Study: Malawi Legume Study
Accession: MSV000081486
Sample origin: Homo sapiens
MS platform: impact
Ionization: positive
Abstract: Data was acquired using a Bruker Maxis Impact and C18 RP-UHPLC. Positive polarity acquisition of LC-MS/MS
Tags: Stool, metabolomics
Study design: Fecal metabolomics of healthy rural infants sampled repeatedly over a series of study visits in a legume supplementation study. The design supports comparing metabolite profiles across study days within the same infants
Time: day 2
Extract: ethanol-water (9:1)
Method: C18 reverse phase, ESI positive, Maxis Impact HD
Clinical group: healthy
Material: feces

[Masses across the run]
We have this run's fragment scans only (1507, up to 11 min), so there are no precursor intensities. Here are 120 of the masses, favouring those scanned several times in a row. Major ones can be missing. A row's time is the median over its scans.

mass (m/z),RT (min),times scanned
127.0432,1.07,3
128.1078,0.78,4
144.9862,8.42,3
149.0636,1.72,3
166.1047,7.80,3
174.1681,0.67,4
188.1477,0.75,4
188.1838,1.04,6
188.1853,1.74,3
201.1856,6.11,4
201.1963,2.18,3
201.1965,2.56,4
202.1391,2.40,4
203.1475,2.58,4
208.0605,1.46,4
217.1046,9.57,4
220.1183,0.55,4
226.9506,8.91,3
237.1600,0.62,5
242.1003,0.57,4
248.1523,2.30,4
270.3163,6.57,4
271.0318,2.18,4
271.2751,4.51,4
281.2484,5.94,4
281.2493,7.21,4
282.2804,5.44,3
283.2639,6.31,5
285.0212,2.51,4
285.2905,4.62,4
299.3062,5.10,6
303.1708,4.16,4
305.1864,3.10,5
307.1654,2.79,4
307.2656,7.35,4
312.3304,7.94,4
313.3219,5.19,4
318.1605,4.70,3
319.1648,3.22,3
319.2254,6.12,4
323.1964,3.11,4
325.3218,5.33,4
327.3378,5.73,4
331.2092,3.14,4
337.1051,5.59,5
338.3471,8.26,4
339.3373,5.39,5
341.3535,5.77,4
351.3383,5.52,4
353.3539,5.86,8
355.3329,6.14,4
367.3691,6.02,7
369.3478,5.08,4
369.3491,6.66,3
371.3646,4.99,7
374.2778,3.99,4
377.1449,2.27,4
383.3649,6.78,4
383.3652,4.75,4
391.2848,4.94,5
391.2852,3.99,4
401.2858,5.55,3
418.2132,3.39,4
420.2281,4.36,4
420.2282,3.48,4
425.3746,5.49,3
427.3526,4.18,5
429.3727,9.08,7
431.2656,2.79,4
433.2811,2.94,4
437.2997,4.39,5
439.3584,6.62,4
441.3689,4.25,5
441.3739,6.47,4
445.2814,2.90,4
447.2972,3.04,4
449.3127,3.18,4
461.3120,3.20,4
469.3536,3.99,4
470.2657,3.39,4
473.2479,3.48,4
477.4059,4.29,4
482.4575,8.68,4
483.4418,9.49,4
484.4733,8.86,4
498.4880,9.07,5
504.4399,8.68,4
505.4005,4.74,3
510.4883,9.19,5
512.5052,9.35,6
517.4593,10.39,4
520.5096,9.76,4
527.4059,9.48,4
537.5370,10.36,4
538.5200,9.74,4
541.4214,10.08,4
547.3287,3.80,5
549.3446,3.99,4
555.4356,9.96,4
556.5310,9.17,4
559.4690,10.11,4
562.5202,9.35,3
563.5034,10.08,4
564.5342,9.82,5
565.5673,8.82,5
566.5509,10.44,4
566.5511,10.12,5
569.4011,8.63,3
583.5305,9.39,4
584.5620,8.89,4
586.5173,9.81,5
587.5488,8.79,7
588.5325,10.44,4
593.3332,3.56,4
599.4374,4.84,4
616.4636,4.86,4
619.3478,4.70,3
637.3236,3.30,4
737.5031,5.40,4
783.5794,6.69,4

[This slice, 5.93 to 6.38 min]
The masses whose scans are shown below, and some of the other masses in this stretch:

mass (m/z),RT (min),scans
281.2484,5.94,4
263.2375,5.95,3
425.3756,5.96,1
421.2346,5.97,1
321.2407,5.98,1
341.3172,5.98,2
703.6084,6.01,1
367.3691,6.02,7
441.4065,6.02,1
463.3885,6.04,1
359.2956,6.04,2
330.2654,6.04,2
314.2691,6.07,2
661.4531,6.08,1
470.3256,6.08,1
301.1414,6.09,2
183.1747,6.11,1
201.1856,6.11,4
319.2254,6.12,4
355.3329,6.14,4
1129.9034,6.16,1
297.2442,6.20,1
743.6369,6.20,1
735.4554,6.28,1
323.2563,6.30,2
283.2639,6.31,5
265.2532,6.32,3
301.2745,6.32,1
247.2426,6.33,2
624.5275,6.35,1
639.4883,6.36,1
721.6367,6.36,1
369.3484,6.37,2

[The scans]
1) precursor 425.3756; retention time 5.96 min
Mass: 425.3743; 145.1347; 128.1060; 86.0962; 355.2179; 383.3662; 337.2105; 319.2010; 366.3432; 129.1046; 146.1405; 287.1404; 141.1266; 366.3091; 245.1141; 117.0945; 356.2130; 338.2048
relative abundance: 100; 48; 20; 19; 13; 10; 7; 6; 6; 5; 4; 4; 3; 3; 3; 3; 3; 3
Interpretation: Neutral losses: C2H2O to 383.3662. Low-mass fragments fit 145.1347 C7H17N2O+, 86.0962 C5H12N+.

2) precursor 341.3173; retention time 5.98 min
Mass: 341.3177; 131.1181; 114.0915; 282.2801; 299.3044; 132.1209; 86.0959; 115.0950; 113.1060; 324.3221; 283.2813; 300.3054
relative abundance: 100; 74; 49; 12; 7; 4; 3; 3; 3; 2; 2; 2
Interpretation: C20H41N2O2+; most likely C20H40N2O2 as [M+H]+. No structure assigned. Likely class: Carboximidic acids and derivatives.
Ranked candidates for C20H40N2O2 [M+H]+:
N-Acetyl-Myristoyl-Putrescine, CCCCCCCCCCCCCC(=O)NCCCCNC(C)=O (in silico), p=0.09
something else, p=0.91

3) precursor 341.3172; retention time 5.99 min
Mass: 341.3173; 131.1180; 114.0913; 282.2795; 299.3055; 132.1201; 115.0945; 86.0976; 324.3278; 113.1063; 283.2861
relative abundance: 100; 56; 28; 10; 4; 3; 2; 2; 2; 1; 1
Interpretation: C20H41N2O2+; most likely C20H40N2O2 as [M+H]+. No structure assigned. Likely class: Carboximidic acids and derivatives.
Ranked candidates for C20H40N2O2 [M+H]+:
N-Acetyl-Myristoyl-Putrescine, CCCCCCCCCCCCCC(=O)NCCCCNC(C)=O (in silico), p=0.09
something else, p=0.91

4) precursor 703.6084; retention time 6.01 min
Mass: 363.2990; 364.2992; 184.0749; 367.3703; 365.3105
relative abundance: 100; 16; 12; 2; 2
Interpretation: Appears at about the same time as scan 2, and together they fit one molecule, C20H40N2O2, as [M+H]+ there and [2M+Na]+ here. So this ion is probably C40H80N4NaO4+.

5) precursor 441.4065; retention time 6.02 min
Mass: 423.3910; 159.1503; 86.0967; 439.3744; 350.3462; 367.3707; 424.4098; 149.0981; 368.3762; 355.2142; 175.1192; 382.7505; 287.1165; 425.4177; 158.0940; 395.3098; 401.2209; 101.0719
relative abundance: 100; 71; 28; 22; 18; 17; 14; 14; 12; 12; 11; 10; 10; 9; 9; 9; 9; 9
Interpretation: Tentative composition C26H53N2O3+.

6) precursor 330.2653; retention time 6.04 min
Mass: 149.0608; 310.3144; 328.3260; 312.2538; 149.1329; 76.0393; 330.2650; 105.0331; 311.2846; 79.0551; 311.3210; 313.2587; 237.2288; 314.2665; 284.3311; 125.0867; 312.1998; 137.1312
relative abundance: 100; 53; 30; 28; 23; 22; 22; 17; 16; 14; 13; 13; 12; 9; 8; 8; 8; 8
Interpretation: Neutral losses: H2O to 312.2538. Tentative composition C18H36NO4+.

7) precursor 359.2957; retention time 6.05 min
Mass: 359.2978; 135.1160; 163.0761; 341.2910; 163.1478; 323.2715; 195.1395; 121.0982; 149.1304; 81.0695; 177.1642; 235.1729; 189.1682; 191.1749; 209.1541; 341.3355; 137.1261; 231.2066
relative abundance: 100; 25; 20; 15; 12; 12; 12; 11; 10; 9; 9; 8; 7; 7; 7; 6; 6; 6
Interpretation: Low-mass fragments fit 163.1478 C12H19+, 81.0695 C6H9+.

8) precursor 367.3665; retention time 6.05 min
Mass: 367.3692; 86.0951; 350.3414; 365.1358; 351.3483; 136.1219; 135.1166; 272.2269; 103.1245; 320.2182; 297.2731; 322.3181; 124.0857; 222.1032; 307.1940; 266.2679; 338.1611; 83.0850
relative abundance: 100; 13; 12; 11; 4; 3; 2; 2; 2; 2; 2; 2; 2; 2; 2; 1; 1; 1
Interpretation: Neutral losses: NH3 to 350.3414. Tentative composition C23H47N2O+. This scan alone may not settle the call.

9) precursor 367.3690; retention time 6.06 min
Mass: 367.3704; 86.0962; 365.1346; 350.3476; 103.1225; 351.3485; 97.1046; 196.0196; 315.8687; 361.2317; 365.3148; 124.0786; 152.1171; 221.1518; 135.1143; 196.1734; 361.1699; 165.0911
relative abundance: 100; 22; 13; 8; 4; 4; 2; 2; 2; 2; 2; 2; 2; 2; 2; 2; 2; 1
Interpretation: C23H47N2O+; most likely C23H46N2O as [M+H]+. No structure assigned. Likely class: Fatty Acyls.

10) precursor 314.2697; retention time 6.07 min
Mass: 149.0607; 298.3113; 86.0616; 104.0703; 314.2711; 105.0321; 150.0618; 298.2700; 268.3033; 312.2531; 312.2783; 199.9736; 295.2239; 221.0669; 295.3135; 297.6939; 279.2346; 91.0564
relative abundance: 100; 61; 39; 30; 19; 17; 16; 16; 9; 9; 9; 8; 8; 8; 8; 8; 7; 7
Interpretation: C18H36NO3+; most likely C18H35NO3 as [M+H]+. No structure assigned.

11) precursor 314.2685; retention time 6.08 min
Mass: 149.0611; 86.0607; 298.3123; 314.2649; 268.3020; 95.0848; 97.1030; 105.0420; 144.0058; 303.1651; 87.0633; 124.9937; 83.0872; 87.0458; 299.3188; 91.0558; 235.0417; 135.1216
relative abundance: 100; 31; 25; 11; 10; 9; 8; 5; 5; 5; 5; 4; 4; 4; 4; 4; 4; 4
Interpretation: The ion is C18H36NO3+. This scan alone may not settle the call.

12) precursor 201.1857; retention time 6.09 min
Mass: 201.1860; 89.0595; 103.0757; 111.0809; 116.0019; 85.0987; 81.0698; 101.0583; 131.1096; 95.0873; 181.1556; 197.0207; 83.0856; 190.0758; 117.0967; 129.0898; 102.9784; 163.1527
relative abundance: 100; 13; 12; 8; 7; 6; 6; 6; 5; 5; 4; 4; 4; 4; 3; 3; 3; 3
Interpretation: The ion is C12H25O2+.

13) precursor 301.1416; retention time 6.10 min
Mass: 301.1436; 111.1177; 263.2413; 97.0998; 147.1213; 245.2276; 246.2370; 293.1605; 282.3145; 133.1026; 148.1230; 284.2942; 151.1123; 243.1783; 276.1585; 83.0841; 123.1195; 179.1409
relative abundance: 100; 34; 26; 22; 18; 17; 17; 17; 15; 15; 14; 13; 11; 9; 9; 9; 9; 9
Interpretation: Tentative composition C16H22NaO4+.

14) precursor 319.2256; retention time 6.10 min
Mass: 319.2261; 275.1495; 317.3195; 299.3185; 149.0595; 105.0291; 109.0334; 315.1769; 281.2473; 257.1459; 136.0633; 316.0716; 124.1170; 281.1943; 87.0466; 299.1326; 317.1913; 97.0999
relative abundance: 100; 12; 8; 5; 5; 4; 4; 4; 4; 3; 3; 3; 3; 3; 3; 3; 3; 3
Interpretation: Tentative composition C20H31O3+. This scan alone may not settle the call.

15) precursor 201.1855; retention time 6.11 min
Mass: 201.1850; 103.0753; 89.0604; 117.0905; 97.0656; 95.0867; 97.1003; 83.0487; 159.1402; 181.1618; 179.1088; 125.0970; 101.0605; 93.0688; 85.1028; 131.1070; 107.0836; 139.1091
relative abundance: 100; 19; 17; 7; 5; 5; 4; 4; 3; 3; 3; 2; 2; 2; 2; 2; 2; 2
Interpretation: C12H25O2+; most likely C12H24O2 as [M+H]+. No structure assigned. Likely class: Fatty Acyls.

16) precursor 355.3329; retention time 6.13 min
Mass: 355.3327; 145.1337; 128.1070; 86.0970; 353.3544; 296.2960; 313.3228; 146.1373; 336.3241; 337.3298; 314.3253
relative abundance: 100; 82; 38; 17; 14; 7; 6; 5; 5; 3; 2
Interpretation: C21H43N2O2+; most likely C21H42N2O2 as [M+H]+. No structure assigned. Likely class: Carboximidic acids and derivatives.
Ranked candidates for C21H42N2O2 [M+H]+:
CCCCCCCCCCCCCC(=O)NCCCCCNC(C)=O (in silico), p=0.20
something else, p=0.80

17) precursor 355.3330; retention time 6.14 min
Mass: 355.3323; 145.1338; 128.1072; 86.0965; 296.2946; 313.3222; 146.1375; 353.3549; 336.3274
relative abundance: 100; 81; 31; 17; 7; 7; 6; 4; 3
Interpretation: C21H43N2O2+; most likely C21H42N2O2 as [M+H]+. No structure assigned. Likely class: Carboximidic acids and derivatives.
Ranked candidates for C21H42N2O2 [M+H]+:
CCCCCCCCCCCCCC(=O)NCCCCCNC(C)=O (in silico), p=0.20
something else, p=0.80

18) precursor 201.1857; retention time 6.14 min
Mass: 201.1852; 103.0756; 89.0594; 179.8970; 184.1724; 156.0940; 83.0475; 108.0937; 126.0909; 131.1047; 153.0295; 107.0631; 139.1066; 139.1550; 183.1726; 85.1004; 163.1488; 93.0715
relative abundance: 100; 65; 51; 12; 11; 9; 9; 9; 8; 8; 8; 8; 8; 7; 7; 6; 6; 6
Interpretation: C12H25O2+; most likely C12H24O2 as [M+H]+. No structure assigned. Likely class: Fatty Acyls.

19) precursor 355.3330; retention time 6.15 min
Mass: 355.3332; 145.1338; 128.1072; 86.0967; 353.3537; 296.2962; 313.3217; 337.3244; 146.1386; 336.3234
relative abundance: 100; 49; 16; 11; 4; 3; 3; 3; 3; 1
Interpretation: C21H43N2O2+; most likely C21H42N2O2 as [M+H]+. No structure assigned. Likely class: Carboximidic acids and derivatives.
Ranked candidates for C21H42N2O2 [M+H]+:
CCCCCCCCCCCCCC(=O)NCCCCCNC(C)=O (in silico), p=0.20
something else, p=0.80

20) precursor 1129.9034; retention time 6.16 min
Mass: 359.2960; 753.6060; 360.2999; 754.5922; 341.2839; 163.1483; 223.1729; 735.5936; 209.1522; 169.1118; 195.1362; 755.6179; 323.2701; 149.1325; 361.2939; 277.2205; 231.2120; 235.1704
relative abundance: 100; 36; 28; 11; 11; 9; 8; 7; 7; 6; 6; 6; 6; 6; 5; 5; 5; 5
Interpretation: Low-mass fragments fit 163.1483 C12H19+, 149.1325 C11H17+.

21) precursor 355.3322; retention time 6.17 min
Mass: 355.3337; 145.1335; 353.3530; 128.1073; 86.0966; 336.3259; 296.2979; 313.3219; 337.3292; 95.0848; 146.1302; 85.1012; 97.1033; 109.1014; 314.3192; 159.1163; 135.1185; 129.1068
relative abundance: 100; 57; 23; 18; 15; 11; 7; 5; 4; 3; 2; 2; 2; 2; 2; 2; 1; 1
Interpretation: C21H43N2O2+; most likely C21H42N2O2 as [M+H]+. No structure assigned. Likely class: Carboximidic acids and derivatives.
Ranked candidates for C21H42N2O2 [M+H]+:
CCCCCCCCCCCCCC(=O)NCCCCCNC(C)=O (in silico), p=0.20
something else, p=0.80

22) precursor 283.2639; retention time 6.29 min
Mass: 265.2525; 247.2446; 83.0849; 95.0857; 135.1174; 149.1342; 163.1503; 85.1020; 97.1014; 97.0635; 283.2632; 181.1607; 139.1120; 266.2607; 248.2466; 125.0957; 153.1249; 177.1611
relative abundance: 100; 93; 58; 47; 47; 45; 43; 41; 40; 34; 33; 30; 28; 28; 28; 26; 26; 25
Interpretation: Neutral losses: H2O to 265.2525. The ion is C18H35O2+.

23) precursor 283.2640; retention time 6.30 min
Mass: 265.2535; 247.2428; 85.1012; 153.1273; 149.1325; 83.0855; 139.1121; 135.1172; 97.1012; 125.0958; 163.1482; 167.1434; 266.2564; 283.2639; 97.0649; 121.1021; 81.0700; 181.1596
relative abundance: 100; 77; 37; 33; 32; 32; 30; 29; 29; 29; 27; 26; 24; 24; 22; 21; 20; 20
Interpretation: The ion is C18H35O2+.

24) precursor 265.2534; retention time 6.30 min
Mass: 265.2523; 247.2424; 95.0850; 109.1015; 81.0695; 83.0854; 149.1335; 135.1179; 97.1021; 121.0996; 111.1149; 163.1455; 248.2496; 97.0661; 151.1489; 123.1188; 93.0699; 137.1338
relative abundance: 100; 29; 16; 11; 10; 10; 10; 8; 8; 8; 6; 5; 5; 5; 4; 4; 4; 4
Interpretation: The ion is C18H33O+. Likely class: Fatty Acyls.

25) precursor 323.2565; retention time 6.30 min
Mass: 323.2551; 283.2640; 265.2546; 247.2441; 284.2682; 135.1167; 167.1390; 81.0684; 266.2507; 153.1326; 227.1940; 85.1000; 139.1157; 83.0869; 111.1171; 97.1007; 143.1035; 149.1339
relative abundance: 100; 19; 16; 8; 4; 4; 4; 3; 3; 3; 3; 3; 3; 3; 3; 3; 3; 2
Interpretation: Low-mass fragments fit 135.1167 C10H15+, 111.1171 C8H15+, 97.1007 C7H13+.

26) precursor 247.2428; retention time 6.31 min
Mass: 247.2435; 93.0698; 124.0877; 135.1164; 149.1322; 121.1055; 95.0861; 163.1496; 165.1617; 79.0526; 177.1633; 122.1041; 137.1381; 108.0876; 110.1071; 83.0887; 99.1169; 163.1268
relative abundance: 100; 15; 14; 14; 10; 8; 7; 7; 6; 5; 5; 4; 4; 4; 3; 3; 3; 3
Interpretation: The ion is C18H31+.

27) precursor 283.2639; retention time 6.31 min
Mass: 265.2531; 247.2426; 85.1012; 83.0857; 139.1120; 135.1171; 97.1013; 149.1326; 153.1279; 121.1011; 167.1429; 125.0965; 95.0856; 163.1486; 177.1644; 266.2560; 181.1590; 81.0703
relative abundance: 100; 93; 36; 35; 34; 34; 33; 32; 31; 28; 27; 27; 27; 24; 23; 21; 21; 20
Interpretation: The ion is C18H35O2+.

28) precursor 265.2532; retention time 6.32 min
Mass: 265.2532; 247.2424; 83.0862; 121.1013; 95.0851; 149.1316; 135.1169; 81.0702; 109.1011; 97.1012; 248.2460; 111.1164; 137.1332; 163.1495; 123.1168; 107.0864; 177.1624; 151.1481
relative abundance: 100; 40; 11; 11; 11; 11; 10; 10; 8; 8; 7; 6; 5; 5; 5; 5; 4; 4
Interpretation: The ion is C18H33O+. Likely class: Fatty Acyls.

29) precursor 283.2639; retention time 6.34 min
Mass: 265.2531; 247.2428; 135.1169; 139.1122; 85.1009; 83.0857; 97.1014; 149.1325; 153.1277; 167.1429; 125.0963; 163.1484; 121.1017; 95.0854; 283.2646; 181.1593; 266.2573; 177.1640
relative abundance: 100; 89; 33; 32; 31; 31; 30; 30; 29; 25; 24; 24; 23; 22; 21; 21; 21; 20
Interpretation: The ion is C18H35O2+.

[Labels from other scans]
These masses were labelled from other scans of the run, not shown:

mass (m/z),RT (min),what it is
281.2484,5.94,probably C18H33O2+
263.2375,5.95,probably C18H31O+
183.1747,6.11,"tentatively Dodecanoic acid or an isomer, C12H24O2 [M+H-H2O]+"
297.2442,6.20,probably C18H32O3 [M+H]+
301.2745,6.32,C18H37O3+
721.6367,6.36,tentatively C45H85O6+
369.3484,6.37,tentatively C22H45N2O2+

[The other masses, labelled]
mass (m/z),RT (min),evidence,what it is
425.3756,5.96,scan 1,unknown
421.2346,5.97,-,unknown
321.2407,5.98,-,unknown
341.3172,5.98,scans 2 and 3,probably C20H40N2O2 [M+H]+
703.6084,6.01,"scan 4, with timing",probably [2M+Na]+ of the molecule that gives 341.3172 (C20H40N2O2)
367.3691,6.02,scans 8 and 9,probably C23H46N2O [M+H]+
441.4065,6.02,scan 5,tentatively C26H53N2O3+
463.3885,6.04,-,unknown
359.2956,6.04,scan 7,unknown
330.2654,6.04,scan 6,tentatively C18H36NO4+
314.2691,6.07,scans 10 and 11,probably C18H35NO3 [M+H]+
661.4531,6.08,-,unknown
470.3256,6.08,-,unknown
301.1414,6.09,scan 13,tentatively C16H22NaO4+
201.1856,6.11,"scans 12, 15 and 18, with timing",probably [M+H]+ of the molecule that gives 183.1747 (tentatively Dodecanoic acid or an isomer)
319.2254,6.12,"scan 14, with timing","tentatively C20H31O3+, though it may just be [M+Na]+ of the molecule that gives 297.2442 (C18H32O3)"
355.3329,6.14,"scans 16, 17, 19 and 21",probably C21H42N2O2 [M+H]+
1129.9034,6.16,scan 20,unknown
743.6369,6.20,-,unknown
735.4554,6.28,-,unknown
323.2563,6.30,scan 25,unknown
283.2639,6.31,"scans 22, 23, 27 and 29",probably C18H35O2+
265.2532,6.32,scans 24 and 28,C18H33O+
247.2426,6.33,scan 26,probably C18H31+
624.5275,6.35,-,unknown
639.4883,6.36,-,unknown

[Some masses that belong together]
- At 5.98 min, 2 masses probably come from one molecule, C20H40N2O2: 341.3172 [M+H]+ and 703.6084 [2M+Na]+.
- At 6.11 min, 2 masses probably come from one molecule, tentatively Dodecanoic acid or an isomer (C12H24O2): 183.1747 [M+H-H2O]+ and 201.1856 [M+H]+.